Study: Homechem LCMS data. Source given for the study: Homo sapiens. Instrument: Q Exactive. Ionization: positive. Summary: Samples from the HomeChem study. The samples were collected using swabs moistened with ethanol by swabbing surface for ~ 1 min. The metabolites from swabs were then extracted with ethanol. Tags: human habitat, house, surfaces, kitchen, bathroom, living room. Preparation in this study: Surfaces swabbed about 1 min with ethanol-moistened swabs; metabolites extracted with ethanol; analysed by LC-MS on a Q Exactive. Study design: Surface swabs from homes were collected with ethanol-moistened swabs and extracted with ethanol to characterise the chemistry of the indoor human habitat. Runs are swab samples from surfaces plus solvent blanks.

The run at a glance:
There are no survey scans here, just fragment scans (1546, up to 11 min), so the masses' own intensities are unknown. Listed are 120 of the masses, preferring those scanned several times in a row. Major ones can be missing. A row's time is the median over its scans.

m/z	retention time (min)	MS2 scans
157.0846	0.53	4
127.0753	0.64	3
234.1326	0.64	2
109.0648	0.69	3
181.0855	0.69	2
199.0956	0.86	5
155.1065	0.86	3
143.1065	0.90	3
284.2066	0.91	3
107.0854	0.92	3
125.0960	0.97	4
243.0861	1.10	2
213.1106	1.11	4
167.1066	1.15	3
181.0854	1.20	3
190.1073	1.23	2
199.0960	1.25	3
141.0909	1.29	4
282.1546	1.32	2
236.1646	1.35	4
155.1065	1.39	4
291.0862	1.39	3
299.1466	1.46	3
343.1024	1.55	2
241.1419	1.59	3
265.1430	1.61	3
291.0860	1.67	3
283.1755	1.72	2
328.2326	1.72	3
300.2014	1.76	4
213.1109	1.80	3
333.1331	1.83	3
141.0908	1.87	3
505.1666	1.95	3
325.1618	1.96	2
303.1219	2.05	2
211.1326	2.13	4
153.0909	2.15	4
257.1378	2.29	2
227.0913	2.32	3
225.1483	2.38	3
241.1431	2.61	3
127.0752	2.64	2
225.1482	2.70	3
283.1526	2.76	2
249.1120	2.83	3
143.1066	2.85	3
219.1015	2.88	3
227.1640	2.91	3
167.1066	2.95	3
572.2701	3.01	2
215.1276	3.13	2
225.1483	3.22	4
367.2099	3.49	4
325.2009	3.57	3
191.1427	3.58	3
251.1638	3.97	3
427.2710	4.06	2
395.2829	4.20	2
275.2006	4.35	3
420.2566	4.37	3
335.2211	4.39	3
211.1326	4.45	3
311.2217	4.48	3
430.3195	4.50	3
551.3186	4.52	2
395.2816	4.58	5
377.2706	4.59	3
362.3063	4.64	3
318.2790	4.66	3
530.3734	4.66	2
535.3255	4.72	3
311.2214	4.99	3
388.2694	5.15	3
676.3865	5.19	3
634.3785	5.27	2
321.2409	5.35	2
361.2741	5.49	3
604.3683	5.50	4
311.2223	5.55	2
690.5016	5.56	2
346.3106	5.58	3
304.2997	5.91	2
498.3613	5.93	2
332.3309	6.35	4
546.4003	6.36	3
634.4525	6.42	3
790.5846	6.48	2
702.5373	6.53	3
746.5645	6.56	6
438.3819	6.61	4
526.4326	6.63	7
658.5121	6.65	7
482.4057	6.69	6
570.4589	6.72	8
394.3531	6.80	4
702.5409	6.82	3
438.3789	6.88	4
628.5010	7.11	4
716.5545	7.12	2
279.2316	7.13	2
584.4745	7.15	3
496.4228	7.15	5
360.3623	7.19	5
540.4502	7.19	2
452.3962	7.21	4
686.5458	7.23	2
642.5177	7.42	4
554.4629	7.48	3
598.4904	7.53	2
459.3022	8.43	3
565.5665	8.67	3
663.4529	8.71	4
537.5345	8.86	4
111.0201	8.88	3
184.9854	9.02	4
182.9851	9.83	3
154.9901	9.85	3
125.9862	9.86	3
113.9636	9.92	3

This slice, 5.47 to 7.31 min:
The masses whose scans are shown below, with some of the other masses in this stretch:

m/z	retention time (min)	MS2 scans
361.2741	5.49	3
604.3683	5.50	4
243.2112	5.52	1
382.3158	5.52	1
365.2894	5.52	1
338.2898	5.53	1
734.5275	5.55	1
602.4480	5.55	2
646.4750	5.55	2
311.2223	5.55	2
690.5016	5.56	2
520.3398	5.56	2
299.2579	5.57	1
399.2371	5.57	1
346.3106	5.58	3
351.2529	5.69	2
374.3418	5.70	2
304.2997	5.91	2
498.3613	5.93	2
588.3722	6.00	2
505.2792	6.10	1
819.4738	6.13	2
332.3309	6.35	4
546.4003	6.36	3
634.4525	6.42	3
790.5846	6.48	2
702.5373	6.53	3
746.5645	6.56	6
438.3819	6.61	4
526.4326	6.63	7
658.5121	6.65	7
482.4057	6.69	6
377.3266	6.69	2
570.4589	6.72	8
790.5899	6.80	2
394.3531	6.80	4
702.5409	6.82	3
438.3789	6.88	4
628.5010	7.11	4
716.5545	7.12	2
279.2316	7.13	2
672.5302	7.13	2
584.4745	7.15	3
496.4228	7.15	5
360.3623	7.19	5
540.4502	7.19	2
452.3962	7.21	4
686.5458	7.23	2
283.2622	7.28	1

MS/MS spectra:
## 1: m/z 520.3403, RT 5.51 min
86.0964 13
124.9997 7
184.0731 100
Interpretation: Likely the lipid LPC 18:2 (C26H50NO7P, [M+H]+).
Peak formulas, by exact mass:
86.0964 C5H12N+
124.9997 C2H6O4P+
184.0731 C5H15NO4P+

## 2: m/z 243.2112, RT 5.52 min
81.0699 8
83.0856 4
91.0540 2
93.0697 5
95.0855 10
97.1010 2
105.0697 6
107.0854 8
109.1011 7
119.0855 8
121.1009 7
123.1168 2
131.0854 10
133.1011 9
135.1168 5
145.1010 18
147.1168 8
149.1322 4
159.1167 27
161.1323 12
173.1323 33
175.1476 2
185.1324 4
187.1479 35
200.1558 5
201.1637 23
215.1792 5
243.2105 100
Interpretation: Composition C18H27+; not identified further. May be an in-source fragment.
Peak formulas, by exact mass:
81.0699 C6H9+ (C12H18 lost)
83.0856 C6H11+ (C12H16 lost)
91.0540 C7H7+ (C11H20 lost)
93.0697 C7H9+ (C11H18 lost)
95.0855 C7H11+ (C11H16 lost)
97.1010 C7H13+ (C11H14 lost)
105.0697 C8H9+ (C10H18 lost)
107.0854 C8H11+ (C10H16 lost)
109.1011 C8H13+ (C10H14 lost)
119.0855 C9H11+ (C9H16 lost)
121.1009 C9H13+ (C9H14 lost)
123.1168 C9H15+ (C9H12 lost)
131.0854 C10H11+ (C8H16 lost)
133.1011 C10H13+ (C8H14 lost)
135.1168 C10H15+ (C8H12 lost)
145.1010 C11H13+ (C7H14 lost)
147.1168 C11H15+ (C7H12 lost)
149.1322 C11H17+ (C7H10 lost)
159.1167 C12H15+ (C6H12 lost)
161.1323 C12H17+ (C6H10 lost)
173.1323 C13H17+ (C5H10 lost)
175.1476 C13H19+ (C5H8 lost)
185.1324 C14H17+ (C4H10 lost)
187.1479 C14H19+ (C4H8 lost)
200.1558 C15H20+•
201.1637 C15H21+ (C3H6 lost)
215.1792 C16H23+ (C2H4 lost)
243.2105 C18H27+ precursor

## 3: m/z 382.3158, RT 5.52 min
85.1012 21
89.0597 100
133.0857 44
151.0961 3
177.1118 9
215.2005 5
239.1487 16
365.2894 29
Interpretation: Ion C19H44NO6+, likely [M+NH4]+ of C19H40O6; structure open. Likely class: Organooxygen compounds.
Peak formulas, by exact mass:
85.1012 C6H13+
89.0597 C4H9O2+
133.0857 C6H13O3+
177.1118 C8H17O4+
239.1487 C10H23O6+ (C9H21N lost)
365.2894 C19H41O6+ (NH3 lost)

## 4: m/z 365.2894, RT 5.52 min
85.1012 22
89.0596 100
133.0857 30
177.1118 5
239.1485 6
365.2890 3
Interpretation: Elutes with scan 3, and the two masses fit one molecule, C19H40O6, as [M+NH4]+ there and [M+H]+ here. So this ion is probably C19H41O6+.
Peak formulas, by exact mass:
85.1012 C6H13+
89.0596 C4H9O2+
133.0857 C6H13O3+
177.1118 C8H17O4+ (C11H24O2 lost)
239.1485 C10H23O6+ (C9H18 lost)
365.2890 C19H41O6+ precursor

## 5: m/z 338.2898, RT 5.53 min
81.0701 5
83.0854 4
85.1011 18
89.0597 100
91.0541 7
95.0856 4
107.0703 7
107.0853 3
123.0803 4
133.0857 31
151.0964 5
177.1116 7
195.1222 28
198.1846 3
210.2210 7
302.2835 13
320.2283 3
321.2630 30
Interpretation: Ion C17H40NO5+, likely [M+NH4]+ of C17H36O5; structure open. Likely class: Organooxygen compounds.
Peak formulas, by exact mass:
81.0701 C6H9+
85.1011 C6H13+
91.0541 C7H7+
107.0703 C4H11O3+
151.0964 C6H15O4+ (C11H25NO lost)
195.1222 C8H19O5+ (C9H21N lost)
210.2210 C14H28N+
321.2630 C17H37O5+ (NH3 lost)
Possible structures for C17H36O5 [M+NH4]+ (probability):
2-[2-[2-(2-nonoxyethoxy)ethoxy]ethoxy]ethanol, CCCCCCCCCOCCOCCOCCOCCO (41%)
2-[2-[2-[2-(7-methyloctoxy)ethoxy]ethoxy]ethoxy]ethanol, CC(C)CCCCCCOCCOCCOCCOCCO (3%)
something else (56%)

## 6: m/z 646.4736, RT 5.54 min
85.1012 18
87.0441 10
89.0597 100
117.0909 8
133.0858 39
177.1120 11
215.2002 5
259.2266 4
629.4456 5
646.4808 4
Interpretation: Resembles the [M+NH4]+ spectrum of Polidocanol (CCCCCCCCCCCCOCCOCCOCCOCCOCCOCCOCCOCCOCCO, m/z 600.4681); the precursor differs by +CH2O2. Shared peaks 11, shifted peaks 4. So [M+NH4]+ of C31H64O12. Treat the relationship as a lead only.
Peak formulas, by exact mass:
85.1012 C6H13+
87.0441 C4H7O2+
89.0597 C4H9O2+
117.0909 C6H13O2+
133.0858 C6H13O3+
177.1120 C8H17O4+
215.2002 C13H27O2+
259.2266 C15H31O3+
629.4456 C31H65O12+ (NH3 lost)

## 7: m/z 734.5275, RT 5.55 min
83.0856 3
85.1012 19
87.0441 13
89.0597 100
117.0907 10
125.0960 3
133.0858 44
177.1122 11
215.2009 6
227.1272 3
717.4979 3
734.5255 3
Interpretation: Ion C35H76NO14+, likely [M+NH4]+ of C35H72O14; structure open. Likely class: Organooxygen compounds.
Peak formulas, by exact mass:
85.1012 C6H13+
87.0441 C4H7O2+
89.0597 C4H9O2+
117.0907 C6H13O2+
133.0858 C6H13O3+
177.1122 C8H17O4+
215.2009 C13H27O2+
734.5255 C35H76NO14+ precursor
Possible structures for C35H72O14 [M+NH4]+ (probability):
CCCCCCCCCOCCOCCOCCOCCOCCOCCOCCOCCOCCOCCOCCOCCOCCO (48%)
something else (52%)

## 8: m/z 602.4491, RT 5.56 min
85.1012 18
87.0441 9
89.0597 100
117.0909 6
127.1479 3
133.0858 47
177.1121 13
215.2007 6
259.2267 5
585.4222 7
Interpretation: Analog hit: Polidocanol | CCCCCCCCCCCCOCCOCCOCCOCCOCCOCCOCCOCCOCCO | [M+NH4]+ | delta +1.9793 | +O -CH2. (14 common, 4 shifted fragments) Likely C29H60O11, observed as [M+NH4]+. The formula is firmer than the structure.
Peak formulas, by exact mass:
85.1012 C6H13+
87.0441 C4H7O2+
89.0597 C4H9O2+
117.0909 C6H13O2+
127.1479 C9H19+
133.0858 C6H13O3+
177.1121 C8H17O4+
215.2007 C13H27O2+
259.2267 C15H31O3+
585.4222 C29H61O11+ (NH3 lost)

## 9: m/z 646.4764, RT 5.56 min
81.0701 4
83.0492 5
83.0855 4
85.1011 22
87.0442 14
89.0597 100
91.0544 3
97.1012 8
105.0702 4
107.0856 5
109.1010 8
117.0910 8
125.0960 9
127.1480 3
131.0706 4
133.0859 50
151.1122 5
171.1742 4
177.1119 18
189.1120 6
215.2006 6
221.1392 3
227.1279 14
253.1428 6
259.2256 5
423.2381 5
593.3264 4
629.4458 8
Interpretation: Tentatively CCCCCCCCCOCCOCCOCCOCCOCCOCCOCCOCCOCCOCCOCCO or a related isomer (C31H64O12, [M+NH4]+).
Peak formulas, by exact mass:
83.0492 C5H7O+
83.0855 C6H11+
85.1011 C6H13+
87.0442 C4H7O2+
89.0597 C4H9O2+
97.1012 C7H13+
107.0856 C8H11+
109.1010 C8H13+
117.0910 C6H13O2+
125.0960 C8H13O+
133.0859 C6H13O3+
151.1122 C10H15O+
177.1119 C8H17O4+
189.1120 C9H17O4+
215.2006 C13H27O2+
227.1279 C12H19O4+
253.1428 C14H21O4+
259.2256 C15H31O3+
629.4458 C31H65O12+ (NH3 lost)
Possible structures for C31H64O12 [M+NH4]+ (probability):
CCCCCCCCCOCCOCCOCCOCCOCCOCCOCCOCCOCCOCCOCCO (36%)
something else (64%)

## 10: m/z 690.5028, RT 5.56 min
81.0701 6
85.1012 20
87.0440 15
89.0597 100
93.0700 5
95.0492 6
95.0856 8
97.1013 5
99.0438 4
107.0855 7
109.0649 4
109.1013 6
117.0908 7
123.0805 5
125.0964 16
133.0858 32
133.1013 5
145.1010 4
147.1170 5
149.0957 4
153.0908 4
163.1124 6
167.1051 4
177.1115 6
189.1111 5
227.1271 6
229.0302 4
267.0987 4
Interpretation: Ion C33H72NO13+, likely [M+NH4]+ of C33H68O13; structure open. A better scan would help confirm this.
Peak formulas, by exact mass:
81.0701 C6H9+
85.1012 C6H13+
87.0440 C4H7O2+
89.0597 C4H9O2+
93.0700 C7H9+
95.0492 C6H7O+
95.0856 C7H11+
97.1013 C7H13+
107.0855 C8H11+
109.0649 C7H9O+
109.1013 C8H13+
117.0908 C6H13O2+
123.0805 C8H11O+
125.0964 C8H13O+
133.0858 C6H13O3+
133.1013 C10H13+
147.1170 C11H15+
149.0957 C10H13O+
153.0908 C9H13O2+
163.1124 C11H15O+
177.1115 C8H17O4+
189.1111 C9H17O4+
227.1271 C12H19O4+
Possible structures for C33H68O13 [M+NH4]+ (probability):
CCCCCCCCCOCCOCCOCCOCCOCCOCCOCCOCCOCCOCCOCCOCCO (35%)
something else (65%)

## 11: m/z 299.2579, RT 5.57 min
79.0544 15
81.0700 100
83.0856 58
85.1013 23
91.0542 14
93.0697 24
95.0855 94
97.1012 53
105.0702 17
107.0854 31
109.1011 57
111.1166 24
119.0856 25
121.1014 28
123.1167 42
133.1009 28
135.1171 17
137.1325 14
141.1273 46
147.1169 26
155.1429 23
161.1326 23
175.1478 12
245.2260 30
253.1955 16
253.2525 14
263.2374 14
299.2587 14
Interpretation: Composition C18H35O3+; not identified further.
Peak formulas, by exact mass:
79.0544 C6H7+
81.0700 C6H9+
83.0856 C6H11+
85.1013 C6H13+
91.0542 C7H7+
93.0697 C7H9+
95.0855 C7H11+
97.1012 C7H13+
105.0702 C8H9+
107.0854 C8H11+
109.1011 C8H13+ (C10H22O3 lost)
111.1166 C8H15+ (C10H20O3 lost)
119.0856 C9H11+
121.1014 C9H13+
123.1167 C9H15+ (C9H20O3 lost)
133.1009 C10H13+
135.1171 C10H15+
137.1325 C10H17+ (C8H18O3 lost)
141.1273 C9H17O+ (C9H18O2 lost)
147.1169 C11H15+
155.1429 C10H19O+ (C8H16O2 lost)
161.1326 C12H17+
245.2260 C18H29+ (3 H2O lost)
253.2525 C17H33O+ (CH2O2 lost)
263.2374 C18H31O+ (2 H2O lost)
299.2587 C18H35O3+ precursor

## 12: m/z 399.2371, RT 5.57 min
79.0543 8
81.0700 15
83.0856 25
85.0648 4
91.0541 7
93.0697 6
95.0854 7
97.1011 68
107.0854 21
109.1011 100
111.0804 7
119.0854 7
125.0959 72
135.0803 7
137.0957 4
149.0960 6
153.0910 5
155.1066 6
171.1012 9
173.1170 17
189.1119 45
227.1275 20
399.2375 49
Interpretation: Composition C21H35O7+; not identified further. May be an in-source fragment.
Peak formulas, by exact mass:
79.0543 C6H7+
81.0700 C6H9+
83.0856 C6H11+
91.0541 C7H7+
93.0697 C7H9+
95.0854 C7H11+
97.1011 C7H13+
107.0854 C8H11+
109.1011 C8H13+
111.0804 C7H11O+
119.0854 C9H11+
125.0959 C8H13O+
135.0803 C9H11O+
137.0957 C9H13O+
149.0960 C10H13O+
153.0910 C9H13O2+
155.1066 C9H15O2+
171.1012 C9H15O3+
173.1170 C9H17O3+
189.1119 C9H17O4+
227.1275 C12H19O4+ (C9H16O3 lost)
399.2375 C21H35O7+ precursor

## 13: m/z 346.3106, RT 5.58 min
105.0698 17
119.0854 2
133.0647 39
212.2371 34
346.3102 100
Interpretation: Ion C23H40NO+, likely [M]+ of C23H40NO; structure open.
Peak formulas, by exact mass:
105.0698 C8H9+
119.0854 C9H11+
133.0647 C9H9O+
212.2371 C14H30N+ (C9H10O lost)
346.3102 C23H40NO+ precursor
Possible structures for C23H40NO [M]+ (probability):
CCCCCCCCCCCC[N+](C)(C)Cc1ccc(C(C)=O)cc1 (in silico) (18%)
something else (82%)

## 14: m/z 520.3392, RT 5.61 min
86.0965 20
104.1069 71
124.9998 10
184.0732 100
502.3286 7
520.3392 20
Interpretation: Lipid: LPC 18:2 (C26H50NO7P, [M+H]+). The chain is known only by its carbons and double bonds.
Peak formulas, by exact mass:
86.0965 C5H12N+
104.1069 C5H14NO+
124.9998 C2H6O4P+
184.0732 C5H15NO4P+
502.3286 C26H49NO6P+ (H2O lost)
520.3392 C26H51NO7P+ precursor

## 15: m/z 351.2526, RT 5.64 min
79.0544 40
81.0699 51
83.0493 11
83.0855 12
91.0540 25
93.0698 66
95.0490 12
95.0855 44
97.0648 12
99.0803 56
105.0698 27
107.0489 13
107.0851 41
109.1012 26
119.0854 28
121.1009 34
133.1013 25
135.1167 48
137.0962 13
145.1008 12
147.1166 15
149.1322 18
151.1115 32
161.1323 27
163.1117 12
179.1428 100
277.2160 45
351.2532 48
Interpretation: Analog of FA 18:3;O; mass difference +56.0262, +C3H4O. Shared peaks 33, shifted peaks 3. That gives C21H34O4 ([M+H]+). The link is tentative.
Peak formulas, by exact mass:
79.0544 C6H7+
81.0699 C6H9+
83.0493 C5H7O+
83.0855 C6H11+
91.0540 C7H7+
93.0698 C7H9+
95.0490 C6H7O+
95.0855 C7H11+
97.0648 C6H9O+
99.0803 C6H11O+
105.0698 C8H9+
107.0489 C7H7O+
107.0851 C8H11+
109.1012 C8H13+
119.0854 C9H11+
121.1009 C9H13+
133.1013 C10H13+
135.1167 C10H15+
137.0962 C9H13O+
145.1008 C11H13+
147.1166 C11H15+
149.1322 C11H17+
151.1115 C10H15O+
161.1323 C12H17+ (C9H18O4 lost)
163.1117 C11H15O+ (C10H20O3 lost)
179.1428 C12H19O+ (C9H16O3 lost)
277.2160 C18H29O2+ (C3H6O2 lost)
351.2532 C21H35O4+ precursor

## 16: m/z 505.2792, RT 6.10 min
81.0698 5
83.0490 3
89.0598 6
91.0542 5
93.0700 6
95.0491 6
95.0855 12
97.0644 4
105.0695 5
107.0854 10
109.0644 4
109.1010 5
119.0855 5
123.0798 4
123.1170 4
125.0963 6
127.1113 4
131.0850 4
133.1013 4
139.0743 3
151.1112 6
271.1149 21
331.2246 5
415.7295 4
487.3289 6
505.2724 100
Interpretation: By mass alone: 133.1013 C10H13+, 131.0850 C10H11+, 125.0963 C8H13O+, 123.1170 C9H15+, 119.0855 C9H11+, 109.1010 C8H13+, 107.0854 C8H11+, 105.0695 C8H9+, 95.0855 C7H11+, 95.0491 C6H7O+, 93.0700 C7H9+, 91.0542 C7H7+, 89.0598 C4H9O2+, 83.0490 C5H7O+, 81.0698 C6H9+. Possible markers: 91.0542 (benzyl or tropylium), 89.0598 (polyethylene glycol unit). No confident formula. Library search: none.

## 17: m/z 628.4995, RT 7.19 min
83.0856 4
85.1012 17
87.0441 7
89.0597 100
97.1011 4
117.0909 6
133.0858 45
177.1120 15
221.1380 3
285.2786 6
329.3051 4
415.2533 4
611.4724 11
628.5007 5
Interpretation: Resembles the [M+NH4]+ spectrum of Polidocanol (CCCCCCCCCCCCOCCOCCOCCOCCOCCOCCOCCOCCOCCO, m/z 600.4681); the precursor differs by +C2H4. 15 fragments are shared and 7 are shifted. So [M+NH4]+ of C32H66O10. Probably C2H4 more (chain two carbons longer, or two methyls); the site is not known. The link is tentative.
Peak formulas, by exact mass:
83.0856 C6H11+
85.1012 C6H13+
87.0441 C4H7O2+
89.0597 C4H9O2+
97.1011 C7H13+
117.0909 C6H13O2+
133.0858 C6H13O3+
177.1120 C8H17O4+
221.1380 C10H21O5+
285.2786 C18H37O2+
329.3051 C20H41O3+
415.2533 C18H39O10+
611.4724 C32H67O10+ (NH3 lost)
628.5007 C32H70NO10+ precursor

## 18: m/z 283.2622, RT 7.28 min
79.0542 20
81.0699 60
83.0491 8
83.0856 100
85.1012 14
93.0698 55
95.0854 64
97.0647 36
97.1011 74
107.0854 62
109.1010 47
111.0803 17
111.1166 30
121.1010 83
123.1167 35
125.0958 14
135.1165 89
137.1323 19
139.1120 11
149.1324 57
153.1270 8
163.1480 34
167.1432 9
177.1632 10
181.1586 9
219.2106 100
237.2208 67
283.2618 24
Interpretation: Level 3: C18H34O2 | [M+H]+ | FA 18:1 or isomer. (fatty acid).
Peak formulas, by exact mass:
79.0542 C6H7+
81.0699 C6H9+
83.0856 C6H11+
85.1012 C6H13+ (C12H22O2 lost)
93.0698 C7H9+
95.0854 C7H11+ (C11H24O2 lost)
97.0647 C6H9O+ (C12H26O lost)
97.1011 C7H13+ (C11H22O2 lost)
107.0854 C8H11+
109.1010 C8H13+ (C10H22O2 lost)
111.0803 C7H11O+ (C11H24O lost)
111.1166 C8H15+ (C10H20O2 lost)
121.1010 C9H13+
123.1167 C9H15+ (C9H20O2 lost)
125.0958 C8H13O+ (C10H22O lost)
135.1165 C10H15+
137.1323 C10H17+ (C8H18O2 lost)
139.1120 C9H15O+ (C9H20O lost)
149.1324 C11H17+
167.1432 C11H19O+ (C7H16O lost)
219.2106 C16H27+
283.2618 C18H35O2+ precursor

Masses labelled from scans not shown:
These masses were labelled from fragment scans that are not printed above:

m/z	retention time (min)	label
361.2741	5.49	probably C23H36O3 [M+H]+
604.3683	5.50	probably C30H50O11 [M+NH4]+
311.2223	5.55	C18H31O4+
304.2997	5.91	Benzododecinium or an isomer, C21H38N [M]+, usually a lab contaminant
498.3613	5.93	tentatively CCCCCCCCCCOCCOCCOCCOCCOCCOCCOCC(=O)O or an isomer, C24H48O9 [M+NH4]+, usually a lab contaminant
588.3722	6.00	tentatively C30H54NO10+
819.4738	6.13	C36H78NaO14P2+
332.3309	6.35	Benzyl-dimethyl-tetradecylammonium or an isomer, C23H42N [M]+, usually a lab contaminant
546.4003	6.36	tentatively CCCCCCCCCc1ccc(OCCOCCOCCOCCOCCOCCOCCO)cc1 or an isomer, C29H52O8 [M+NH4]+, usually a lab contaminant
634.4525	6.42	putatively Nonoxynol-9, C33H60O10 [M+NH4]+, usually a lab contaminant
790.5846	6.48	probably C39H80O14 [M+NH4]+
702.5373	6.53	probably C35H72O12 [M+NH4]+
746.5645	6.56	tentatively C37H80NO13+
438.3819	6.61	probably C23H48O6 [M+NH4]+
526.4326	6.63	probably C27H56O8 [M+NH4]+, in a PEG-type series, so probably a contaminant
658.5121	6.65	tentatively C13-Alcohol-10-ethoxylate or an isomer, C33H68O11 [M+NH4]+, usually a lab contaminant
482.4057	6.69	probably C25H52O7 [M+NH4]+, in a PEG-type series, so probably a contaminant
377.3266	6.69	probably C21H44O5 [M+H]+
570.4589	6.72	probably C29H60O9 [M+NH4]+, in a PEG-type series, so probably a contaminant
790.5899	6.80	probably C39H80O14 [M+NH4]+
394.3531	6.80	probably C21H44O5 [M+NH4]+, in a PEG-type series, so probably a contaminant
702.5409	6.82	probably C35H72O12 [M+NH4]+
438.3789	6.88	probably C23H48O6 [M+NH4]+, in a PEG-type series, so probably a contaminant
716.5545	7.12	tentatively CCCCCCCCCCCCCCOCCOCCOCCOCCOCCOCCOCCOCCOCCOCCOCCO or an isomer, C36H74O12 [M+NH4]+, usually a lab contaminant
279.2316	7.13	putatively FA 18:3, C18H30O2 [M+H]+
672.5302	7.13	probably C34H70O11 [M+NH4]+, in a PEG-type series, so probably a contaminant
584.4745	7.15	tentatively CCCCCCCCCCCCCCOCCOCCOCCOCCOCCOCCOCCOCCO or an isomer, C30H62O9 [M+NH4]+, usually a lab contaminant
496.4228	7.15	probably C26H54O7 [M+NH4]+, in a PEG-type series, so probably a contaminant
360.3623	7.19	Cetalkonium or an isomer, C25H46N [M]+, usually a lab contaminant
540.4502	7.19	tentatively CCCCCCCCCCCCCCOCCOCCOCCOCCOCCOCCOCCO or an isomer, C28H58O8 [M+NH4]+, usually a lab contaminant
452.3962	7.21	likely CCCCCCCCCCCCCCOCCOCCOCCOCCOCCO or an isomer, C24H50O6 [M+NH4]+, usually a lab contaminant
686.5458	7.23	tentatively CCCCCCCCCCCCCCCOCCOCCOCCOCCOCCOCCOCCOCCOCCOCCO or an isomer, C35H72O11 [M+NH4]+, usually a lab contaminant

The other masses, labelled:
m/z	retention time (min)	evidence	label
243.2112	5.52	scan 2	C18H27+
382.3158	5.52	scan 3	probably C19H40O6 [M+NH4]+, in a PEG-type series, so probably a contaminant
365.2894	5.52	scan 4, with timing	probably [M+H]+ of the molecule that gives 382.3158 (C19H40O6), in a PEG-type series, so probably a contaminant
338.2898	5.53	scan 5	probably C17H36O5 [M+NH4]+, in a PEG-type series, so probably a contaminant
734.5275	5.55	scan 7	probably C35H72O14 [M+NH4]+, in a PEG-type series, so probably a contaminant
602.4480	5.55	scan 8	probably C29H60O11 [M+NH4]+, in a PEG-type series, so probably a contaminant
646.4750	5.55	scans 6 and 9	tentatively CCCCCCCCCOCCOCCOCCOCCOCCOCCOCCOCCOCCOCCOCCO or an isomer, C31H64O12 [M+NH4]+, usually a lab contaminant
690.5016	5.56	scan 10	probably C33H68O13 [M+NH4]+, in a PEG-type series, so probably a contaminant
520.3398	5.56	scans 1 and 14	likely LPC 18:2, C26H50NO7P [M+H]+
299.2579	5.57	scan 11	C18H35O3+
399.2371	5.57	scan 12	C21H35O7+
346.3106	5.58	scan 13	probably C23H40NO [M]+
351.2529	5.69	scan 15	probably C21H34O4 [M+H]+
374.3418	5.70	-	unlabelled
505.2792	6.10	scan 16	unlabelled
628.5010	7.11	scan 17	probably C32H66O10 [M+NH4]+, in a PEG-type series, so probably a contaminant
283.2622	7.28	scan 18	tentatively FA 18:1 or an isomer, C18H34O2 [M+H]+

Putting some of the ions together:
- At 5.52 min, 2 masses probably come from one molecule, C19H40O6, in a PEG-type series, so probably a contaminant: 382.3158 [M+NH4]+ and 365.2894 [M+H]+.